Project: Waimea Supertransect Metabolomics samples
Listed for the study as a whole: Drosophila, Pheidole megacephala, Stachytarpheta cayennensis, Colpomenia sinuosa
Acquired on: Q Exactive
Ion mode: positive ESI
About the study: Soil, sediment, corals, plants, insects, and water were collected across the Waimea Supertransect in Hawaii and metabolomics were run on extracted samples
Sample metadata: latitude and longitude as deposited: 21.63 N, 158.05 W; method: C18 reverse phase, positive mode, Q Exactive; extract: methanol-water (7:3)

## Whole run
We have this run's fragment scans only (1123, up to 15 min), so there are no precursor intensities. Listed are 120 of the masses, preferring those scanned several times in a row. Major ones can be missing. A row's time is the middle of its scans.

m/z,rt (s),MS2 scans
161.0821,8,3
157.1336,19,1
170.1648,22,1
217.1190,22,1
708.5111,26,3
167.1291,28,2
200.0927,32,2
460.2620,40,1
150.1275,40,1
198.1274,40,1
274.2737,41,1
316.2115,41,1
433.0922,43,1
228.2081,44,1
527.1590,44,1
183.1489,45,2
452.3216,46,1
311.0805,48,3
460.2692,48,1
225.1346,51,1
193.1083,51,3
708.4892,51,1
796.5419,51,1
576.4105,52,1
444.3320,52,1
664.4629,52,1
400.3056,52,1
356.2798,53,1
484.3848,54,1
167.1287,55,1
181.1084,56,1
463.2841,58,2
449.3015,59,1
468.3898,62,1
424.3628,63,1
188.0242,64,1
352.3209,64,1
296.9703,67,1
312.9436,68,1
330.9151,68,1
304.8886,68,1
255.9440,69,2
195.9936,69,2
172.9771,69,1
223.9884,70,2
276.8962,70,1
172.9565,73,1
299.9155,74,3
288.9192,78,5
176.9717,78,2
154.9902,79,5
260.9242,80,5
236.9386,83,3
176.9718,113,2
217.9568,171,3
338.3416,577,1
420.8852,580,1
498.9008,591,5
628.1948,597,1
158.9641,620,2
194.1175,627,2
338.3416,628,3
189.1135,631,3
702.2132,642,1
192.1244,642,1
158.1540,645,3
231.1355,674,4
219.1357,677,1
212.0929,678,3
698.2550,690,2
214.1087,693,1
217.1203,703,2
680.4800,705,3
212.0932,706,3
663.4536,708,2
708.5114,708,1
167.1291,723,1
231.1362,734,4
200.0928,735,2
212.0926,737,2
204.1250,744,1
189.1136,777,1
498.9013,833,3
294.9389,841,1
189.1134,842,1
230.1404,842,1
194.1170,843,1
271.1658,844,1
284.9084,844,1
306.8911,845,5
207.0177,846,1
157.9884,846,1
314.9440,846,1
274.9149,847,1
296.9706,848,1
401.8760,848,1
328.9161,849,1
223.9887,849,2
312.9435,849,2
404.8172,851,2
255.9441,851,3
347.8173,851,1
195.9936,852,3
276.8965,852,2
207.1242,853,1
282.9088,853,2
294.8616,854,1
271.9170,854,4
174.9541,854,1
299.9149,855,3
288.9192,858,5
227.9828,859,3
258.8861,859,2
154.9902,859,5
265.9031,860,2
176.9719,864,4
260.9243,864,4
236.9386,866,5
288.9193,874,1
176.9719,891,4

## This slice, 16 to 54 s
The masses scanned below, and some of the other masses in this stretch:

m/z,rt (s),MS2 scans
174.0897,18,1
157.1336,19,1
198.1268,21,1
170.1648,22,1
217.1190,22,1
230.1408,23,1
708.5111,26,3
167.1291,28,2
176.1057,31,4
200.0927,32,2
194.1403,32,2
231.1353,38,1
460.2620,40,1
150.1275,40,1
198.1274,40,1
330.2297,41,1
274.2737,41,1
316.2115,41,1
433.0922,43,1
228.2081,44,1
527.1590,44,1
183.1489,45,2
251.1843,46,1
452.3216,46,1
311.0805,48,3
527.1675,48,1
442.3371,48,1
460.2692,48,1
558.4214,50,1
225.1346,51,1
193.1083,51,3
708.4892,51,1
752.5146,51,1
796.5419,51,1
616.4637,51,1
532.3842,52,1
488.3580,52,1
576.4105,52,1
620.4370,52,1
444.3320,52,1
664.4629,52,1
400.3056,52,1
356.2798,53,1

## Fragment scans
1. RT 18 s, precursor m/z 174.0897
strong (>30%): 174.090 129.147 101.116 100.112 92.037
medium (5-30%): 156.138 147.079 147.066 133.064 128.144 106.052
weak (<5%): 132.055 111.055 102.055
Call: Low-mass fragments fit 147.066 C6H11O4+. No confident formula. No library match.

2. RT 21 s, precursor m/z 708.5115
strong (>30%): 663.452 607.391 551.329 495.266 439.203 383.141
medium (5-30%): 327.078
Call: Candidate ion formulas, none certain: C37H76NO7P2+ 0.09. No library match.

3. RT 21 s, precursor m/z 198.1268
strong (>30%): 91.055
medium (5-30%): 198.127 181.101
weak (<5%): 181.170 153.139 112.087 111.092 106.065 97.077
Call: Ion formula probably C14H16N+. (p = 0.89). Likely class: Benzene and substituted derivatives. This scan alone may not settle the call.
Annotated peaks: 91.055 C7H7+; 198.127 C14H16N+ precursor

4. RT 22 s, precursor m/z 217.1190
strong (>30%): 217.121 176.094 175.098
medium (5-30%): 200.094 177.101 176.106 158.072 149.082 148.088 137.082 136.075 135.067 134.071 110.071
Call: Ion formula probably C10H13N6+. (p = 0.74).
Annotated peaks: 110.071 C5H8N3+; 134.071 C7H8N3+ (loss of C3H5N3); 135.067 C6H7N4+ (loss of C4H6N2); 136.075 C6H8N4+•; 137.082 C6H9N4+ (loss of C4H4N2); 148.088 C8H10N3+ (loss of C2H3N3); 149.082 C7H9N4+ (loss of C3H4N2); 158.072 C9H8N3+ (loss of CH5N3); 175.098 C9H11N4+ (loss of CH2N2); 176.094 C8H10N5+ (loss of C2H3N); 176.106 C9H12N4+•; 177.101 C8H11N5+•; 200.094 C10H10N5+ (loss of NH3); 217.121 C10H13N6+ precursor

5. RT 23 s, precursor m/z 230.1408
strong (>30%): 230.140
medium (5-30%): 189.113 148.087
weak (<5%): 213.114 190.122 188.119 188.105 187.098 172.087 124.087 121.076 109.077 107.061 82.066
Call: Ion formula probably C12H16N5+. (p = 0.70).
Annotated peaks: 82.066 C5H8N+; 107.061 C6H7N2+; 109.077 C6H9N2+; 121.076 C7H9N2+; 124.087 C6H10N3+; 148.087 C8H10N3+ (loss of C4H6N2); 172.087 C10H10N3+ (loss of C2H6N2); 187.098 C10H11N4+ (loss of C2H5N); 188.119 C11H14N3+ (loss of CH2N2); 189.113 C10H13N4+ (loss of C2H3N); 190.122 C10H14N4+•; 213.114 C12H13N4+ (loss of NH3); 230.140 C12H16N5+ precursor

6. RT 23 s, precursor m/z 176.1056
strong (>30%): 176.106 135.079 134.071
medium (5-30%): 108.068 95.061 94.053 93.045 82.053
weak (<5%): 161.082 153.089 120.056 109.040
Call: Low-mass fragments fit 134.071 C7H8N3+. No confident formula. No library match.

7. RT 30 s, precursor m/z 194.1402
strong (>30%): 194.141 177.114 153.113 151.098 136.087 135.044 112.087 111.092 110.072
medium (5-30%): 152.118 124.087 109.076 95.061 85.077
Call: Ion formula probably C9H16N5+. (p = 0.83).
Annotated peaks: 85.077 C4H9N2+; 95.061 C5H7N2+ (loss of C4H9N3); 109.076 C6H9N2+ (loss of C3H7N3); 110.072 C5H8N3+ (loss of C4H8N2); 111.092 C6H11N2+ (loss of C3H5N3); 112.087 C5H10N3+ (loss of C4H6N2); 124.087 C6H10N3+ (loss of C3H6N2); 136.087 C7H10N3+ (loss of C2H6N2); 151.098 C7H11N4+ (loss of C2H5N); 152.118 C8H14N3+ (loss of CH2N2); 153.113 C7H13N4+ (loss of C2H3N); 194.141 C9H16N5+ precursor

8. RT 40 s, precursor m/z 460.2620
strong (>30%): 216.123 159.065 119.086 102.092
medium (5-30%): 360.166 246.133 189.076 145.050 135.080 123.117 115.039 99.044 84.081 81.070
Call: Low-mass fragments fit 123.117 C9H15+, 119.086 C9H11+, 115.039 C5H7O3+, 102.092 C5H12NO+, 99.044 C5H7O2+, 84.081 C5H10N+, 81.070 C6H9+. No confident formula. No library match.

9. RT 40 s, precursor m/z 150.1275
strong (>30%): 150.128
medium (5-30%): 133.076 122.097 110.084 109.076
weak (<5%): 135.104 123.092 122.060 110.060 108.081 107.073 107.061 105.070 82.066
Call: Ion formula C10H16N+; adduct and structure open.

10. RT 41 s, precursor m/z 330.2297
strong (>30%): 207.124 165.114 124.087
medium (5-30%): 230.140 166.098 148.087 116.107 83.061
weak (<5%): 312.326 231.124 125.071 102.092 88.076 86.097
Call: Low-mass fragments fit 166.098 C8H12N3O+, 148.087 C8H10N3+, 124.087 C6H10N3+, 116.107 C6H14NO+, 83.061 C4H7N2+. No confident formula. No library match.

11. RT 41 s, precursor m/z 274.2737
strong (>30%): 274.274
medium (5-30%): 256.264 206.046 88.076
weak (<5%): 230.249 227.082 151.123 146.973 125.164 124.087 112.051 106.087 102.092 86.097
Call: Ion formula C16H36NO2+; adduct and structure open. (p = 0.98).
Annotated peaks: 86.097 C5H12N+; 88.076 C4H10NO+; 102.092 C5H12NO+; 106.087 C4H12NO2+; 230.249 C14H32NO+ (loss of C2H4O); 256.264 C16H34NO+ (loss of H2O); 274.274 C16H36NO2+ precursor

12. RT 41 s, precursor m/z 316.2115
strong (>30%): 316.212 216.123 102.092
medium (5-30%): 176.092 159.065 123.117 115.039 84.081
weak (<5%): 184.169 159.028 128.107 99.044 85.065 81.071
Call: [M+H]+ of C16H29NO5; best candidate, uncertain: COC(=O)CCC(=O)OCCN1C(C)(C)CC(O)CC1(C)C. (p = 0.62). Likely class: Fatty Acyls.
Candidates for C16H29NO5 [M+H]+, with the chance of each: COC(=O)CCC(=O)OCCN1C(C)(C)CC(O)CC1(C)C: 0.62; C=C(CC(=O)OC)OOCCN1C(C)(C)CC(O)CC1(C)C: 0.07; COC(=O)CCC(=O)OCCN1C(C)(C)CCC(O)C1(C)C: 0.05; not listed: 0.26
Annotated peaks: 81.071 C6H9+; 84.081 C5H10N+; 85.065 C5H9O+; 99.044 C5H7O2+; 102.092 C5H12NO+; 115.039 C5H7O3+; 123.117 C9H15+; 128.107 C7H14NO+; 159.065 C7H11O4+; 176.092 C7H14NO4+; 216.123 C10H18NO4+; 316.212 C16H30NO5+ precursor

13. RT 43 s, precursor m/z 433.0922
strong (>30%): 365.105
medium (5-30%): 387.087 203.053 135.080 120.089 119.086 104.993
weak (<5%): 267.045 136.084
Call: Low-mass fragments fit 119.086 C9H11+. No confident formula. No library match.

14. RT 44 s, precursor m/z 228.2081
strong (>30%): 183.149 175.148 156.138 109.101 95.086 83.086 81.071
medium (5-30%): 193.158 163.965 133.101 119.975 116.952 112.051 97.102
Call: Ion formula probably C12H26N3O+. This spectrum alone may not be enough to confirm it. (p = 0.62).
Annotated peaks: 81.071 C6H9+; 83.086 C6H11+; 95.086 C7H11+; 97.102 C7H13+; 109.101 C8H13+; 156.138 C9H18NO+ (loss of C3H8N2); 183.149 C10H19N2O+ (loss of C2H7N)

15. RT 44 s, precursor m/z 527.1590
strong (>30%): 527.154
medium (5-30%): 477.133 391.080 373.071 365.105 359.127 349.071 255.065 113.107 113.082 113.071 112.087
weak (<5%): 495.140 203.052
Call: Low-mass fragments fit 113.107 C6H13N2+, 113.082 C4H9N4+, 113.071 C5H9N2O+, 112.087 C5H10N3+. No confident formula. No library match.

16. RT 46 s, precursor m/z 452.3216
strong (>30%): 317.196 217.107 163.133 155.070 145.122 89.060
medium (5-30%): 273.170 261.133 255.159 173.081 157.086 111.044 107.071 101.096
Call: [M+NH4]+ of C22H42O8, probably Bis[2-(2-butoxyethoxy)ethyl] hexandioate, CCCCOCCOCCOC(=O)CCCCC(=O)OCCOCCOCCCC. (p = 0.71).
Candidates for C22H42O8 [M+NH4]+, with the chance of each: Bis[2-(2-butoxyethoxy)ethyl] hexandioate, CCCCOCCOCCOC(=O)CCCCC(=O)OCCOCCOCCCC: 0.71; bis[2-(2-butoxyethoxy)ethyl] 2-propylpropanedioate, CCCCOCCOCCOC(=O)C(CCC)C(=O)OCCOCCOCCCC: 0.03; not listed: 0.26
Annotated peaks: 89.060 C4H9O2+; 101.096 C6H13O+ (*CCOCCCC); 107.071 C4H11O3+; 111.044 C6H7O2+; 145.122 C8H17O2+ (*CCOCCOCCCC); 155.070 C8H11O3+; 157.086 C8H13O3+; 163.133 C8H19O3+ (*OCCOCCOCCCC); 173.081 C8H13O4+; 217.107 C10H17O5+

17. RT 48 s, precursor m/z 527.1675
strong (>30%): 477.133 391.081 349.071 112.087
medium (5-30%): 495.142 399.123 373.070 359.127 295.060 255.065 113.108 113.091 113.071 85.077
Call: Neutral losses: CH4O to 495.142. Low-mass fragments fit 113.108 C6H13N2+, 113.071 C5H9N2O+, 112.087 C5H10N3+, 85.077 C4H9N2+. No confident formula. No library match.

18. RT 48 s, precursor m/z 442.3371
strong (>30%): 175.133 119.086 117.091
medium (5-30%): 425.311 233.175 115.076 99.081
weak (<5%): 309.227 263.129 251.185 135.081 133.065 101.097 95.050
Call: [M+NH4]+ of C21H44O8; probably PPG (7), CC(O)COC(C)COC(C)COC(C)COC(C)COC(C)COC(C)CO or a near isomer. (p = 0.86).
Candidates for C21H44O8 [M+NH4]+, with the chance of each: PPG (7), CC(O)COC(C)COC(C)COC(C)COC(C)COC(C)COC(C)CO: 0.37; CC(O)COCC(C)OCC(C)OCC(C)OCC(C)OCC(C)OCC(C)O: 0.04; not listed: 0.59
Annotated peaks: 99.081 C6H11O+; 101.097 C6H13O+; 115.076 C6H11O2+; 117.091 C6H13O2+; 119.086 C9H11+; 175.133 C9H19O3+; 233.175 C12H25O4+; 251.185 C12H27O5+

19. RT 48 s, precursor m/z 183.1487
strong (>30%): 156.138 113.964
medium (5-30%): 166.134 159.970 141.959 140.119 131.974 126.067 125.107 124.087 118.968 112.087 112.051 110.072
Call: Ion formula C10H19N2O+; adduct and structure open. This scan alone may not settle the call. Some main peaks are unassigned, so the spectrum may be mixed.

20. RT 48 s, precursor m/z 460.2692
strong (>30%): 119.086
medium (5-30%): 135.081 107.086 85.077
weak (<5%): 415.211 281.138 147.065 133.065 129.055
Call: Low-mass fragments fit 119.086 C9H11+, 107.086 C8H11+, 85.077 C4H9N2+. No confident formula. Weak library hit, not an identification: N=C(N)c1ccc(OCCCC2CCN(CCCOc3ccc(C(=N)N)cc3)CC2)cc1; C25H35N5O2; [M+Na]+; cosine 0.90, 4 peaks.

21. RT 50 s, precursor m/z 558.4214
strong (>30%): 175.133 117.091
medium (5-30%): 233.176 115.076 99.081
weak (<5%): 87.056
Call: Tentatively PPG (9), CC(O)COC(C)COC(C)COC(C)COC(C)COC(C)COC(C)COC(C)COC(C)CO or a related isomer (C27H56O10, [M+NH4]+). (p = 0.66).
Candidates for C27H56O10 [M+NH4]+, with the chance of each: PPG (9), CC(O)COC(C)COC(C)COC(C)COC(C)COC(C)COC(C)COC(C)COC(C)CO: 0.33; not listed: 0.67
Annotated peaks: 99.081 C6H11O+; 115.076 C6H11O2+; 117.091 C6H13O2+; 175.133 C9H19O3+; 233.176 C12H25O4+

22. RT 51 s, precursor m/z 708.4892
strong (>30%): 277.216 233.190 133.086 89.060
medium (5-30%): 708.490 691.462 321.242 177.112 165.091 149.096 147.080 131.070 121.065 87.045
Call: [M+NH4]+ of C36H66O12; best candidate, uncertain: Octoxynol-11, CC(C)(C)CC(C)(C)c1ccc(OCCOCCOCCOCCOCCOCCOCCOCCOCCOCCOCCO)cc1. (p = 0.58).
Candidates for C36H66O12 [M+NH4]+, with the chance of each: Octoxynol-11, CC(C)(C)CC(C)(C)c1ccc(OCCOCCOCCOCCOCCOCCOCCOCCOCCOCCOCCO)cc1: 0.58; CCCCCCCCc1ccc(OCCOCCOCCOCCOCCOCCOCCOCCOCCOCCOCCO)cc1: 0.08; not listed: 0.34
Annotated peaks: 87.045 C4H7O2+; 89.060 C4H9O2+; 121.065 C8H9O+; 131.070 C6H11O3+; 133.086 C6H13O3+; 147.080 C10H11O+; 149.096 C10H13O+; 165.091 C10H13O2+; 177.112 C8H17O4+; 708.490 C36H70NO12+ precursor

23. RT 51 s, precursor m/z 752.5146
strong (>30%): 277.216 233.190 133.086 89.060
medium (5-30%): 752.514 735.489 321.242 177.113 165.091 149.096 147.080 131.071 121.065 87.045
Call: [M+NH4]+ of C38H70O13; best candidate, uncertain: CC(C)(C)CC(C)(C)c1ccc(OCCOCCOCCOCCOCCOCCOCCOCCOCCOCCOCCOCCO)cc1. (p = 0.59). Likely class: Benzene and substituted derivatives.
Candidates for C38H70O13 [M+NH4]+, with the chance of each: CC(C)(C)CC(C)(C)c1ccc(OCCOCCOCCOCCOCCOCCOCCOCCOCCOCCOCCOCCO)cc1: 0.59; CCCCCCCCc1ccc(OCCOCCOCCOCCOCCOCCOCCOCCOCCOCCOCCOCCO)cc1: 0.08; not listed: 0.33
Annotated peaks: 87.045 C4H7O2+; 89.060 C4H9O2+; 121.065 C8H9O+; 131.071 C6H11O3+; 133.086 C6H13O3+; 147.080 C10H11O+; 149.096 C10H13O+; 165.091 C10H13O2+; 177.113 C8H17O4+; 233.190 C16H25O+; 735.489 C38H71O13+ (loss of NH3); 752.514 C38H74NO13+ precursor

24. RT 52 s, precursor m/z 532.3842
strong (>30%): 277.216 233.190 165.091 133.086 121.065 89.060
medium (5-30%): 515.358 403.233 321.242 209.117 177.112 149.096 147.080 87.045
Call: [M+NH4]+ of C28H50O8, probably CC(C)(C)CC(C)(C)c1ccc(OCCOCCOCCOCCOCCOCCOCCO)cc1. (p = 0.74). Likely class: Benzene and substituted derivatives.
Candidates for C28H50O8 [M+NH4]+, with the chance of each: CC(C)(C)CC(C)(C)c1ccc(OCCOCCOCCOCCOCCOCCOCCO)cc1: 0.74; not listed: 0.26
Annotated peaks: 87.045 C4H7O2+; 121.065 C8H9O+; 147.080 C10H11O+; 149.096 C10H13O+; 165.091 C10H13O2+; 209.117 C12H17O3+; 233.190 C16H25O+ (*CCOc1ccc(C(C)(C)CC(C)(C)C)cc1); 403.233 C20H35O8+ (*c1ccc(OCCOCCOCCOCCOCCOCCOCCO)cc1); 515.358 C28H51O8+ (loss of NH3)

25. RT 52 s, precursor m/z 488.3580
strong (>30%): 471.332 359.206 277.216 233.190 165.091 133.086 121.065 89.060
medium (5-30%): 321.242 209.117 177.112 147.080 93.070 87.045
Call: [M+NH4]+ of C26H46O7, probably CC(C)(C)CC(C)(C)c1ccc(OCCOCCOCCOCCOCCOCCO)cc1. (p = 0.78). Likely class: Benzene and substituted derivatives.
Candidates for C26H46O7 [M+NH4]+, with the chance of each: CC(C)(C)CC(C)(C)c1ccc(OCCOCCOCCOCCOCCOCCO)cc1: 0.78; not listed: 0.22
Annotated peaks: 87.045 C4H7O2+; 93.070 C7H9+; 121.065 C8H9O+; 147.080 C10H11O+; 165.091 C10H13O2+; 209.117 C12H17O3+; 233.190 C16H25O+ (*CCOc1ccc(C(C)(C)CC(C)(C)C)cc1)

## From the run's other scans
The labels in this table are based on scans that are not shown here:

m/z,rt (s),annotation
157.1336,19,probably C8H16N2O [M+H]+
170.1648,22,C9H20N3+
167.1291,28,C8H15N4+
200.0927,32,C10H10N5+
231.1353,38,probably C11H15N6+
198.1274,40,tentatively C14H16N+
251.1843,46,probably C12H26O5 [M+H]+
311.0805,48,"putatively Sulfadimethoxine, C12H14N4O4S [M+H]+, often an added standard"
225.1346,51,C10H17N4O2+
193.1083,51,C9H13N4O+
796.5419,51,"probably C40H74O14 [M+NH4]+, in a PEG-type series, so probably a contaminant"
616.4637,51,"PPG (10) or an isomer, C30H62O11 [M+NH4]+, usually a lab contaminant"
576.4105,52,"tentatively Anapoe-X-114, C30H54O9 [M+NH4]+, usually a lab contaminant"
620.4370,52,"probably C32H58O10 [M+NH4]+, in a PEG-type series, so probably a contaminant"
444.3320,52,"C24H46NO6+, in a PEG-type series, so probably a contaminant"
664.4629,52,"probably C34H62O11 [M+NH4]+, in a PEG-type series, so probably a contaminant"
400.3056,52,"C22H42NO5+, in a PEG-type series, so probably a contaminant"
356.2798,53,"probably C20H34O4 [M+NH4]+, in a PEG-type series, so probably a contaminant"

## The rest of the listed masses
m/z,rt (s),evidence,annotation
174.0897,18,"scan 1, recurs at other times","not assigned (perhaps background, or a peak's tail)"
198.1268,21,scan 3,tentatively C14H16N+
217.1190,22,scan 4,tentatively C10H13N6+
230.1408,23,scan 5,tentatively C12H16N5+
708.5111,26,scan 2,not assigned
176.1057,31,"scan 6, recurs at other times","not assigned (perhaps background, or a peak's tail)"
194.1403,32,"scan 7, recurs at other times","tentatively C9H16N5+ (perhaps background, or a peak's tail)"
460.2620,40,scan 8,not assigned
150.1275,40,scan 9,probably C10H16N+
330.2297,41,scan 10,not assigned
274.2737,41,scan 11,C16H36NO2+
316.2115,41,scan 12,"tentatively COC(=O)CCC(=O)OCCN1C(C)(C)CC(O)CC1(C)C, C16H29NO5 [M+H]+, usually a lab contaminant"
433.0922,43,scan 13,not assigned
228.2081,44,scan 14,tentatively C12H26N3O+
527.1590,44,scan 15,not assigned
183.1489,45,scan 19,probably C10H19N2O+ (the spectrum may be mixed)
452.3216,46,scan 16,"likely Bis[2-(2-butoxyethoxy)ethyl] hexandioate, C22H42O8 [M+NH4]+, usually a lab contaminant"
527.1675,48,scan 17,not assigned
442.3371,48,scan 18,"likely PPG (7) or an isomer, C21H44O8 [M+NH4]+, usually a lab contaminant"
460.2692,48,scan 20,not assigned
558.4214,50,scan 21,"tentatively PPG (9) or an isomer, C27H56O10 [M+NH4]+, usually a lab contaminant"
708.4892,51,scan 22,"tentatively Octoxynol-11, C36H66O12 [M+NH4]+, usually a lab contaminant"
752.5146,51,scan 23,"tentatively CC(C)(C)CC(C)(C)c1ccc(OCCOCCOCCOCCOCCOCCOCCOCCOCCOCCOCCOCCO)cc1, C38H70O13 [M+NH4]+, usually a lab contaminant"
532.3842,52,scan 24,"likely CC(C)(C)CC(C)(C)c1ccc(OCCOCCOCCOCCOCCOCCOCCO)cc1, C28H50O8 [M+NH4]+, usually a lab contaminant"
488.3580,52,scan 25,"likely CC(C)(C)CC(C)(C)c1ccc(OCCOCCOCCOCCOCCOCCO)cc1, C26H46O7 [M+NH4]+, usually a lab contaminant"